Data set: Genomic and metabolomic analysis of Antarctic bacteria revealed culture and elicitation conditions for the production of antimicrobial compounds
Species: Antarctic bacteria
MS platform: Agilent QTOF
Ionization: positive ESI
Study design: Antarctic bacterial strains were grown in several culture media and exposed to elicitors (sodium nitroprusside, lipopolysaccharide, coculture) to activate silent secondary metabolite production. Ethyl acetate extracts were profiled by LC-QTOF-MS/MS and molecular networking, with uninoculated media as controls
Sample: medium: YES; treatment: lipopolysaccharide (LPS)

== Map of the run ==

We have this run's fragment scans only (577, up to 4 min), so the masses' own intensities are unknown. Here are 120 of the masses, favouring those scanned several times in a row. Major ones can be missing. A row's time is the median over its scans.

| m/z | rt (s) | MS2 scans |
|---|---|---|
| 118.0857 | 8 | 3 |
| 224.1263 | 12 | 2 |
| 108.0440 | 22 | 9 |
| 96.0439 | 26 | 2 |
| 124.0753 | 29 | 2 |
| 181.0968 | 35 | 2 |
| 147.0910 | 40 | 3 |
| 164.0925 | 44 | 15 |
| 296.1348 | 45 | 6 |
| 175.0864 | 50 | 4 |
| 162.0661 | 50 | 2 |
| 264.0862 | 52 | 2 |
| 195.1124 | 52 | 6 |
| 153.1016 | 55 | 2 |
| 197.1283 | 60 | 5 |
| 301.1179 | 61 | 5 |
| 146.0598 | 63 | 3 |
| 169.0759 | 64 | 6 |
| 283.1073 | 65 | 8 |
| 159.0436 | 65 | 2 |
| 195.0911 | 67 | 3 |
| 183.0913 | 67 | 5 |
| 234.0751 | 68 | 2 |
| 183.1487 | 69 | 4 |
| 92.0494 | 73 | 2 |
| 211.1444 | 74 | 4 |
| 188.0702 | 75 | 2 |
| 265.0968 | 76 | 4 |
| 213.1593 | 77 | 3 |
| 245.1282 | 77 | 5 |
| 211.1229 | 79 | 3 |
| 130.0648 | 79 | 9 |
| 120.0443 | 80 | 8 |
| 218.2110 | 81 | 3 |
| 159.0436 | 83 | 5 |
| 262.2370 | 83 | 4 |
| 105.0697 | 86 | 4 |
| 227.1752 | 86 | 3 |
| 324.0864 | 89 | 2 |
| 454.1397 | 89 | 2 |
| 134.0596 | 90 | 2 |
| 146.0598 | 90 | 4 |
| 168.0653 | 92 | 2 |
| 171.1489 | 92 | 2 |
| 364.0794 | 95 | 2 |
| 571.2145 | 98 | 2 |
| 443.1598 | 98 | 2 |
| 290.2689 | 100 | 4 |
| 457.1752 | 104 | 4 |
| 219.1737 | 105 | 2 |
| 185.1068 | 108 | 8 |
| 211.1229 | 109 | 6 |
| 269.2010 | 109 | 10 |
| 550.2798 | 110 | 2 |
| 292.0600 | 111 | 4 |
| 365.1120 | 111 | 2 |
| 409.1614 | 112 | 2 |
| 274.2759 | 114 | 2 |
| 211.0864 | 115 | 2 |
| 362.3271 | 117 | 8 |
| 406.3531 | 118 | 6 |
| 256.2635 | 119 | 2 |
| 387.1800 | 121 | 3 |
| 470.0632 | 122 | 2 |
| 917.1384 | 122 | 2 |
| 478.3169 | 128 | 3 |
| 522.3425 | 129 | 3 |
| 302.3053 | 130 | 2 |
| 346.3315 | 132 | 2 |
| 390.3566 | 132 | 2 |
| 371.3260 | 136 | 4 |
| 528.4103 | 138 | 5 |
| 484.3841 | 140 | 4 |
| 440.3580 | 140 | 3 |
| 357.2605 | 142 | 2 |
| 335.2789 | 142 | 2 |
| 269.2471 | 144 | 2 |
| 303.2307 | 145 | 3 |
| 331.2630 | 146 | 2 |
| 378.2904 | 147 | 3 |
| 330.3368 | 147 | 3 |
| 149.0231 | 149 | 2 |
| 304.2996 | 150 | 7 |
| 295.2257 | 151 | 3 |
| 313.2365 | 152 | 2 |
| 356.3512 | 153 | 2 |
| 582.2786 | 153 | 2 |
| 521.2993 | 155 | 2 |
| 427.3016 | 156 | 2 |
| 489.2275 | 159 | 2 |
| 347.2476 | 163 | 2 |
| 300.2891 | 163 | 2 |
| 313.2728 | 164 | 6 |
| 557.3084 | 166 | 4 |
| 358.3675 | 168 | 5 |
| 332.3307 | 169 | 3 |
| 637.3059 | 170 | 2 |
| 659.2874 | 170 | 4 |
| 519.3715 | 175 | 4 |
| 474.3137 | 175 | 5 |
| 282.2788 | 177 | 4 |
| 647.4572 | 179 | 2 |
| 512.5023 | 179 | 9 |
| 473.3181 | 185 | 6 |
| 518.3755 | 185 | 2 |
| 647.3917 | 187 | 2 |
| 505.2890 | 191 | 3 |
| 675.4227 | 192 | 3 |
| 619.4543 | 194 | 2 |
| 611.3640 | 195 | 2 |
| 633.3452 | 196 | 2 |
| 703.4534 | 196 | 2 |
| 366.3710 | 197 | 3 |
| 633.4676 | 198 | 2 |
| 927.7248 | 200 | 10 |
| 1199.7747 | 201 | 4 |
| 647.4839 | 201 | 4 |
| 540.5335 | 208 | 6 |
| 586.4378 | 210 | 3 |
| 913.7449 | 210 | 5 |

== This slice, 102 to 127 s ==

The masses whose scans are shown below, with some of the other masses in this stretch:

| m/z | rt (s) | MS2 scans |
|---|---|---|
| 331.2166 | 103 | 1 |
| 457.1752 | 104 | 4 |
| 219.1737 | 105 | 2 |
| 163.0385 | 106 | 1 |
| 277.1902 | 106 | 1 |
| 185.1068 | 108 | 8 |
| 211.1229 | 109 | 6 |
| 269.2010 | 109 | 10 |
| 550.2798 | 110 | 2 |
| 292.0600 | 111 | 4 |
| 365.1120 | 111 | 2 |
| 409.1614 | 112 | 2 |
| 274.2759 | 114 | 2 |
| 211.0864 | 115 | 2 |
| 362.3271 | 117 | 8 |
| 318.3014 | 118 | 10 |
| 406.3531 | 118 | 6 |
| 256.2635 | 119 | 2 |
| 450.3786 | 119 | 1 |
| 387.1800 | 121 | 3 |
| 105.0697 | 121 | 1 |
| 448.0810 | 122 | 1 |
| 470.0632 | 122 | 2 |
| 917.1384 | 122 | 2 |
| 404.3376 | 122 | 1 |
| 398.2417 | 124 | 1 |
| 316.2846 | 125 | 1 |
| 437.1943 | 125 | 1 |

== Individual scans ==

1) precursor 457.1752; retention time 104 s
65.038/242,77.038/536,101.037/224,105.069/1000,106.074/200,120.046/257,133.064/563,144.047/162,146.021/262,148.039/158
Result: Tentatively Cc1noc(-c2ccc(-c3ccc(CC(=O)O)cc3)cc2)c1NC(=O)OC(C)c1ccccc1 (C27H24N2O5, [M+H]+). Estimated probability 0.52.
Ranked candidates for C27H24N2O5 [M+H]+:
- 52% Cc1noc(-c2ccc(-c3ccc(CC(=O)O)cc3)cc2)c1NC(=O)OC(C)c1ccccc1
- 48% other
Annotated peaks:
- m/z 65.038 C5H5+
- m/z 77.038 C6H5+
- m/z 101.037 C8H5+
- m/z 105.069 C8H9+
- m/z 120.046 C7H6NO+
- m/z 133.064 C9H9O+
- m/z 148.039 C8H6NO2+

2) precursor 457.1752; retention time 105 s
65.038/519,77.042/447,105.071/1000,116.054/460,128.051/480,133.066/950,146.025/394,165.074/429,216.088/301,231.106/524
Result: Low-mass fragments fit 65.038 C5H5+.

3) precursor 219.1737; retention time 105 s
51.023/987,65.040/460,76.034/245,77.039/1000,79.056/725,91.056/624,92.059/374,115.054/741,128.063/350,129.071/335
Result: The ion is C15H23O+. This scan alone may not settle the call. Much of the strong signal is not assigned to this ion.

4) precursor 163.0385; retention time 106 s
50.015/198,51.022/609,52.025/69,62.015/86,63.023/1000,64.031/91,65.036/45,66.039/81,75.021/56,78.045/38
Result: Tentative composition C9H7O3+. Estimated probability 0.83.
Annotated peaks:
- m/z 51.022 C4H3+
- m/z 63.023 C5H3+

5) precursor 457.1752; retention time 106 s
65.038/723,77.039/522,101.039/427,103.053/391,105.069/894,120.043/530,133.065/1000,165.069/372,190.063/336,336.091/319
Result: [M+H]+ of C27H24N2O5; a weak lead is Cc1noc(-c2ccc(-c3ccc(CC(=O)O)cc3)cc2)c1NC(=O)OC(C)c1ccccc1 or something close to it. Estimated probability 0.58.
Ranked candidates for C27H24N2O5 [M+H]+:
- 43% Cc1noc(-c2ccc(-c3ccc(CC(=O)O)cc3)cc2)c1NC(=O)OC(C)c1ccccc1
- 57% other
Annotated peaks:
- m/z 65.038 C5H5+
- m/z 77.039 C6H5+
- m/z 101.039 C8H5+
- m/z 103.053 C8H7+
- m/z 105.069 C8H9+
- m/z 120.043 C7H6NO+
- m/z 133.065 C9H9O+
- m/z 165.069 C13H9+

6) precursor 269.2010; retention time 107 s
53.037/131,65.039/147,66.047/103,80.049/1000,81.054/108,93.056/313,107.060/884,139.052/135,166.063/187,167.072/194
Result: Likely 6PPD, CC(C)CC(C)Nc1ccc(Nc2ccccc2)cc1 (C18H24N2, [M+H]+). Estimated probability 0.88. Likely class: Organonitrogen compounds.
Ranked candidates for C18H24N2 [M+H]+:
- 88% 6PPD, CC(C)CC(C)Nc1ccc(Nc2ccccc2)cc1
- 4% 4-N-hexan-2-yl-1-N-phenylbenzene-1,4-diamine, CCCCC(C)Nc1ccc(Nc2ccccc2)cc1
- 8% other
Annotated peaks:
- m/z 53.037 C4H5+
- m/z 65.039 C5H5+
- m/z 80.049 C5H6N+
- m/z 107.060 C6H7N2+

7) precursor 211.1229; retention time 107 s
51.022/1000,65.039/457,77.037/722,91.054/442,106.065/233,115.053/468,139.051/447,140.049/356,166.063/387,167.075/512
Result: C14H15N2+; most likely C14H14N2 as [M+H]+. No structure assigned. Estimated probability 0.88.
Ranked candidates for C14H14N2 [M+H]+:
- 7% N,N-diphenylaziridin-1-amine, c1ccc(N(c2ccccc2)N2CC2)cc1
- 5% 2-ethenyl-1,1-diphenylhydrazine, C=CNN(c1ccccc1)c1ccccc1
- 88% other
Annotated peaks:
- m/z 51.022 C4H3+
- m/z 65.039 C5H5+
- m/z 77.037 C6H5+
- m/z 91.054 C7H7+
- m/z 106.065 C7H8N+
- m/z 115.053 C9H7+ (loss of C5H8N2)
- m/z 140.049 C10H6N+ (loss of C4H9N)
- m/z 166.063 C12H8N+ (loss of C2H7N)

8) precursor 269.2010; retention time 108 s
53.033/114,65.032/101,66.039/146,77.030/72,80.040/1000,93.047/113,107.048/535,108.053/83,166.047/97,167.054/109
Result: The ion is C18H25N2+. This scan alone may not settle the call. Much of the strong signal is not assigned to this ion.

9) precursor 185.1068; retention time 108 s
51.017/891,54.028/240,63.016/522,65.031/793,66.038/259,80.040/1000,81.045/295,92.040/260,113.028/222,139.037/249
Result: The ion is C12H13N2+. This scan alone may not settle the call. Much of the strong signal is not assigned to this ion.

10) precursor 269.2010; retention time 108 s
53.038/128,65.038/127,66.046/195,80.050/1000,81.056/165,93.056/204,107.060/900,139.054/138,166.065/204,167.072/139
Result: Likely 6PPD, CC(C)CC(C)Nc1ccc(Nc2ccccc2)cc1 (C18H24N2, [M+H]+). Estimated probability 0.88. Likely class: Organonitrogen compounds.
Ranked candidates for C18H24N2 [M+H]+:
- 88% 6PPD, CC(C)CC(C)Nc1ccc(Nc2ccccc2)cc1
- 4% 4-N-hexan-2-yl-1-N-phenylbenzene-1,4-diamine, CCCCC(C)Nc1ccc(Nc2ccccc2)cc1
- 8% other
Annotated peaks:
- m/z 53.038 C4H5+
- m/z 65.038 C5H5+
- m/z 80.050 C5H6N+
- m/z 107.060 C6H7N2+
- m/z 139.054 C11H7+

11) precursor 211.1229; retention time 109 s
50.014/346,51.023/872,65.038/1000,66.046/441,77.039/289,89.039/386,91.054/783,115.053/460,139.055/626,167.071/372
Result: C14H15N2+; most likely C14H14N2 as [M+H]+. No structure assigned. Estimated probability 0.88.
Ranked candidates for C14H14N2 [M+H]+:
- 7% N,N-diphenylaziridin-1-amine, c1ccc(N(c2ccccc2)N2CC2)cc1
- 5% 2-ethenyl-1,1-diphenylhydrazine, C=CNN(c1ccccc1)c1ccccc1
- 88% other
Annotated peaks:
- m/z 51.023 C4H3+
- m/z 65.038 C5H5+
- m/z 77.039 C6H5+
- m/z 89.039 C7H5+
- m/z 91.054 C7H7+
- m/z 115.053 C9H7+ (loss of C5H8N2)
- m/z 139.055 C11H7+ (loss of C3H8N2)

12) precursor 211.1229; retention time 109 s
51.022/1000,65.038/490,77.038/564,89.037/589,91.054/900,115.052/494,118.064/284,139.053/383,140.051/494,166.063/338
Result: C14H15N2+; most likely C14H14N2 as [M+H]+. No structure assigned. Estimated probability 0.87.
Ranked candidates for C14H14N2 [M+H]+:
- 7% N,N-diphenylaziridin-1-amine, c1ccc(N(c2ccccc2)N2CC2)cc1
- 5% 2-ethenyl-1,1-diphenylhydrazine, C=CNN(c1ccccc1)c1ccccc1
- 88% other
Annotated peaks:
- m/z 51.022 C4H3+
- m/z 65.038 C5H5+
- m/z 77.038 C6H5+
- m/z 89.037 C7H5+
- m/z 91.054 C7H7+
- m/z 118.064 C8H8N+ (loss of C6H7N)
- m/z 139.053 C11H7+ (loss of C3H8N2)
- m/z 166.063 C12H8N+ (loss of C2H7N)

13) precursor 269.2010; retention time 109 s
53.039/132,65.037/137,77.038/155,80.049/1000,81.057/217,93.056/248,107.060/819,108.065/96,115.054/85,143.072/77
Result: Likely 6PPD, CC(C)CC(C)Nc1ccc(Nc2ccccc2)cc1 (C18H24N2, [M+H]+). Estimated probability 0.87. Likely class: Organonitrogen compounds.
Ranked candidates for C18H24N2 [M+H]+:
- 87% 6PPD, CC(C)CC(C)Nc1ccc(Nc2ccccc2)cc1
- 4% 4-N-hexan-2-yl-1-N-phenylbenzene-1,4-diamine, CCCCC(C)Nc1ccc(Nc2ccccc2)cc1
- 9% other
Annotated peaks:
- m/z 53.039 C4H5+
- m/z 65.037 C5H5+
- m/z 77.038 C6H5+ phenyl
- m/z 80.049 C5H6N+
- m/z 107.060 C6H7N2+
- m/z 115.054 C9H7+

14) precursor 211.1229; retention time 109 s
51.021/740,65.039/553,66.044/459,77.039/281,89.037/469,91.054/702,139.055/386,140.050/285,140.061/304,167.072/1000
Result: C14H15N2+; most likely C14H14N2 as [M+H]+. No structure assigned. Estimated probability 0.86.
Ranked candidates for C14H14N2 [M+H]+:
- 7% N,N-diphenylaziridin-1-amine, c1ccc(N(c2ccccc2)N2CC2)cc1
- 5% 2-ethenyl-1,1-diphenylhydrazine, C=CNN(c1ccccc1)c1ccccc1
- 88% other
Annotated peaks:
- m/z 51.021 C4H3+
- m/z 65.039 C5H5+
- m/z 77.039 C6H5+
- m/z 89.037 C7H5+
- m/z 91.054 C7H7+
- m/z 140.050 C10H6N+ (loss of C4H9N)

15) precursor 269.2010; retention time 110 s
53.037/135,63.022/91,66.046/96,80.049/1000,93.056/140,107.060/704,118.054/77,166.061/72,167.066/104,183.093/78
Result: Likely 6PPD, CC(C)CC(C)Nc1ccc(Nc2ccccc2)cc1 (C18H24N2, [M+H]+). Estimated probability 0.88. Likely class: Organonitrogen compounds.
Ranked candidates for C18H24N2 [M+H]+:
- 88% 6PPD, CC(C)CC(C)Nc1ccc(Nc2ccccc2)cc1
- 4% 4-N-hexan-2-yl-1-N-phenylbenzene-1,4-diamine, CCCCC(C)Nc1ccc(Nc2ccccc2)cc1
- 8% other
Annotated peaks:
- m/z 53.037 C4H5+
- m/z 63.022 C5H3+
- m/z 80.049 C5H6N+
- m/z 107.060 C6H7N2+

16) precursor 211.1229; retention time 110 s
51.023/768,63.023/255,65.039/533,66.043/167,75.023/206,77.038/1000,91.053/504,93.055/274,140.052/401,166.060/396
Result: C14H15N2+; most likely C14H14N2 as [M+H]+. No structure assigned. Estimated probability 0.87.
Ranked candidates for C14H14N2 [M+H]+:
- 7% N,N-diphenylaziridin-1-amine, c1ccc(N(c2ccccc2)N2CC2)cc1
- 5% 2-ethenyl-1,1-diphenylhydrazine, C=CNN(c1ccccc1)c1ccccc1
- 88% other
Annotated peaks:
- m/z 51.023 C4H3+
- m/z 63.023 C5H3+
- m/z 65.039 C5H5+
- m/z 77.038 C6H5+
- m/z 91.053 C7H7+

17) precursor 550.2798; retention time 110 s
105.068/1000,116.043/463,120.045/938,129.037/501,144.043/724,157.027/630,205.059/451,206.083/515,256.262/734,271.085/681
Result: No confident match or formula.

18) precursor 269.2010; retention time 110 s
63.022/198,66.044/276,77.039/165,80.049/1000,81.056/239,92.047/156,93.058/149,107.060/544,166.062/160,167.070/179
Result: Likely 6PPD, CC(C)CC(C)Nc1ccc(Nc2ccccc2)cc1 (C18H24N2, [M+H]+). Estimated probability 0.86. Likely class: Organonitrogen compounds.
Ranked candidates for C18H24N2 [M+H]+:
- 86% 6PPD, CC(C)CC(C)Nc1ccc(Nc2ccccc2)cc1
- 4% 4-N-hexan-2-yl-1-N-phenylbenzene-1,4-diamine, CCCCC(C)Nc1ccc(Nc2ccccc2)cc1
- 10% other
Annotated peaks:
- m/z 63.022 C5H3+
- m/z 77.039 C6H5+ phenyl
- m/z 80.049 C5H6N+
- m/z 107.060 C6H7N2+

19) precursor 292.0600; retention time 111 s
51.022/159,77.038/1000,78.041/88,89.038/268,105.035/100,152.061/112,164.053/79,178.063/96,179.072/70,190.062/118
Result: Ranked ion formulas (unconfirmed): C14H14NO4S+ 0.11. Low-mass fragments fit 77.038 C6H5+.

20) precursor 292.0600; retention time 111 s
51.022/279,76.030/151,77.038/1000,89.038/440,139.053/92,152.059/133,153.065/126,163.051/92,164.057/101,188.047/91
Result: Ranked ion formulas (unconfirmed): C12H15NNaO4S+ 0.11.

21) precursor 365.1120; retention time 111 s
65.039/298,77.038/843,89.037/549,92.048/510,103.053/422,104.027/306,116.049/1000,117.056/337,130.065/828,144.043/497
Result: Low-mass fragments fit 130.065 C9H8N+, 116.049 C8H6N+, 65.039 C5H5+. Possible markers: 130.065 (indole methylene).

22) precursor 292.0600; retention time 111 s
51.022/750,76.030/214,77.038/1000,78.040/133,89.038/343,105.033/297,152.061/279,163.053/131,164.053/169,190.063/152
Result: Ranked ion formulas (unconfirmed): C12H15NNaO4S+ 0.11.

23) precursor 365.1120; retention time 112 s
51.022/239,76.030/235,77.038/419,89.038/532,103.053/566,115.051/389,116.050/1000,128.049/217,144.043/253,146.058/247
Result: Tentative composition C20H17N2O5+. Estimated probability 0.57.
Ranked candidates for C20H16N2O5 [M+H]+:
- 5% O=C1ON=C(c2ccccc2)C1COCC1C(=O)ON=C1c1ccccc1
- 4% CCOC(=O)C1(CN2C(=O)c3ccccc3C2=O)C(=O)Nc2ccccc21
- 4% O=C1ON=C(c2ccccc2)C1COCC1=NOC(=O)C1c1ccccc1
- 3% CC(=O)c1cc2c(cc1NC(=O)c1c(-c3ccccc3)noc1C)OCO2
- 84% other
Annotated peaks:
- m/z 51.022 C4H3+
- m/z 77.038 C6H5+
- m/z 89.038 C7H5+
- m/z 103.053 C8H7+
- m/z 116.050 C8H6N+
- m/z 128.049 C9H6N+
- m/z 144.043 C9H6NO+
- m/z 146.058 C9H8NO+

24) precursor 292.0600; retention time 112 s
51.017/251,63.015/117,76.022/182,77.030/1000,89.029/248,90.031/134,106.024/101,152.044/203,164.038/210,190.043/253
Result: Ranked ion formulas (unconfirmed): C12H15NNaO4S+ 0.08.

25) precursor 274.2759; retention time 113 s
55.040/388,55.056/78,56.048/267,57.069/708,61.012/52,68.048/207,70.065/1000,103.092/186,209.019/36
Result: Likely Lauryldiethanolamine, CCCCCCCCCCCCN(CCO)CCO or a close isomer (C16H35NO2, [M+H]+). Estimated probability 0.82. Likely class: Organonitrogen compounds.
Annotated peaks:
- m/z 55.056 C4H7+
- m/z 56.048 C3H6N+
- m/z 57.069 C4H9+
- m/z 68.048 C4H6N+
- m/z 70.065 C4H8N+

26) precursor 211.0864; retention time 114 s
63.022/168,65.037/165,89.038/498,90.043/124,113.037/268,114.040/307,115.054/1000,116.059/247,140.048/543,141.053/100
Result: C13H11N2O+; most likely C13H10N2O as [M+H]+. No structure assigned. Estimated probability 0.87.
Annotated peaks:
- m/z 63.022 C5H3+
- m/z 89.038 C7H5+
- m/z 113.037 C9H5+ (loss of C4H6N2O)
- m/z 115.054 C9H7+ (loss of C4H4N2O)
- m/z 140.048 C10H6N+ (loss of C3H5NO)

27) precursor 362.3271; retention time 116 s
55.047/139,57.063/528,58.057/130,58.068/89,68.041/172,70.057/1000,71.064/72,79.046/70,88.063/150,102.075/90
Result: The ion is C20H44NO4+. This scan alone may not settle the call. Much of the strong signal is not assigned to this ion.

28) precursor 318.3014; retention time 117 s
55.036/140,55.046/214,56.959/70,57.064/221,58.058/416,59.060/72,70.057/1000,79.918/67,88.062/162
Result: Tentative composition C18H40NO3+. This scan alone may not settle the call. Much of the strong signal is not assigned to this ion.

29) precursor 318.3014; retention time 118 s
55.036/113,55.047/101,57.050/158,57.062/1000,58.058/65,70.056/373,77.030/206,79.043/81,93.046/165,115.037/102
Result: Tentative composition C18H40NO3+. This scan alone may not settle the call. Much of the strong signal is not assigned to this ion.

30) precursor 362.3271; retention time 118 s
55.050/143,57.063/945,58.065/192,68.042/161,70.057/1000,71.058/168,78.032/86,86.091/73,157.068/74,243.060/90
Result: Tentative composition C20H44NO4+. This scan alone may not settle the call. Much of the strong signal is not assigned to this ion.

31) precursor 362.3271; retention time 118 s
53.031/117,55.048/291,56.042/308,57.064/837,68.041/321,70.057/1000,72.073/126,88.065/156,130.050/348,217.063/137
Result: Tentative composition C20H44NO4+. This scan alone may not settle the call. Much of the strong signal is not assigned to this ion.

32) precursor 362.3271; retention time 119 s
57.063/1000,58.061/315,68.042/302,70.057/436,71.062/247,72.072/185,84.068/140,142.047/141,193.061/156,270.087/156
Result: Tentative composition C20H44NO4+. This scan alone may not settle the call. Much of the strong signal is not assigned to this ion.

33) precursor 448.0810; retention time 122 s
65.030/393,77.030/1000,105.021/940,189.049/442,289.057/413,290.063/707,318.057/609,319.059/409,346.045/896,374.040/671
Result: Ranked ion formulas (unconfirmed): C19H18N3O8S+ 0.08.

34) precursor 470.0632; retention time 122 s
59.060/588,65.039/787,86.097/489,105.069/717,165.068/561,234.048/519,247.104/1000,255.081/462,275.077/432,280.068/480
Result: Low-mass fragments fit 86.097 C5H12N+, 65.039 C5H5+, 59.060 C2H7N2+. Possible markers: 86.097 (leucine or isoleucine immonium).

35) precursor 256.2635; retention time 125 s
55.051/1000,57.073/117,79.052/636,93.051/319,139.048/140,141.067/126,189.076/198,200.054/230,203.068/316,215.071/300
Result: The ion is C16H34NO+. This scan alone may not settle the call. Much of the strong signal is not assigned to this ion.

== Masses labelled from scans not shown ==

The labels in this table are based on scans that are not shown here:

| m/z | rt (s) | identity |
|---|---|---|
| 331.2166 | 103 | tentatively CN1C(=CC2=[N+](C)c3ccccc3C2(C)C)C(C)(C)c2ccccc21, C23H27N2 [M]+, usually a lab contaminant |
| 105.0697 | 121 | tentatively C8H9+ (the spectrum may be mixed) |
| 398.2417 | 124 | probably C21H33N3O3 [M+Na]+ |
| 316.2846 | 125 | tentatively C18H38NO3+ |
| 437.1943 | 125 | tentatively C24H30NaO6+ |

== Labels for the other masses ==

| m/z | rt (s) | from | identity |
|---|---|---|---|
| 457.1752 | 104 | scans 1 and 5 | tentatively Cc1noc(-c2ccc(-c3ccc(CC(=O)O)cc3)cc2)c1NC(=O)OC(C)c1ccccc1, C27H24N2O5 [M+H]+ |
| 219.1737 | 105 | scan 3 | probably C15H23O+ (the spectrum may be mixed) |
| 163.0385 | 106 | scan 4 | tentatively C9H7O3+ |
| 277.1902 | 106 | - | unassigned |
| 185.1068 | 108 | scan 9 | probably C12H13N2+ (the spectrum may be mixed) |
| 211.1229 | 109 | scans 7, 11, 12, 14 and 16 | probably C14H14N2 [M+H]+ |
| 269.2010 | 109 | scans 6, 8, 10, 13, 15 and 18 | likely 6PPD, C18H24N2 [M+H]+, usually a lab contaminant |
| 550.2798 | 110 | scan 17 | unassigned |
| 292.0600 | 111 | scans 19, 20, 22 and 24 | unassigned |
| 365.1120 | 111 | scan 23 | tentatively C20H17N2O5+ |
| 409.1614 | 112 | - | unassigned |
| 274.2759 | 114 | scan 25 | likely Lauryldiethanolamine or an isomer, C16H35NO2 [M+H]+, usually a lab contaminant |
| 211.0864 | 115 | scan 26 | probably C13H10N2O [M+H]+ |
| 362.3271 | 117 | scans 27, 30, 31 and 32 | probably C20H44NO4+ (the spectrum may be mixed) |
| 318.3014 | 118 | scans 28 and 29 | tentatively C18H40NO3+ (the spectrum may be mixed) |
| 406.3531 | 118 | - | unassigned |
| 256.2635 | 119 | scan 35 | probably C16H34NO+ (the spectrum may be mixed) |
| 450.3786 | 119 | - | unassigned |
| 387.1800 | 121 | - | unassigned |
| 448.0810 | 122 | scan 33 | unassigned |
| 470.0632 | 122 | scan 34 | unassigned |
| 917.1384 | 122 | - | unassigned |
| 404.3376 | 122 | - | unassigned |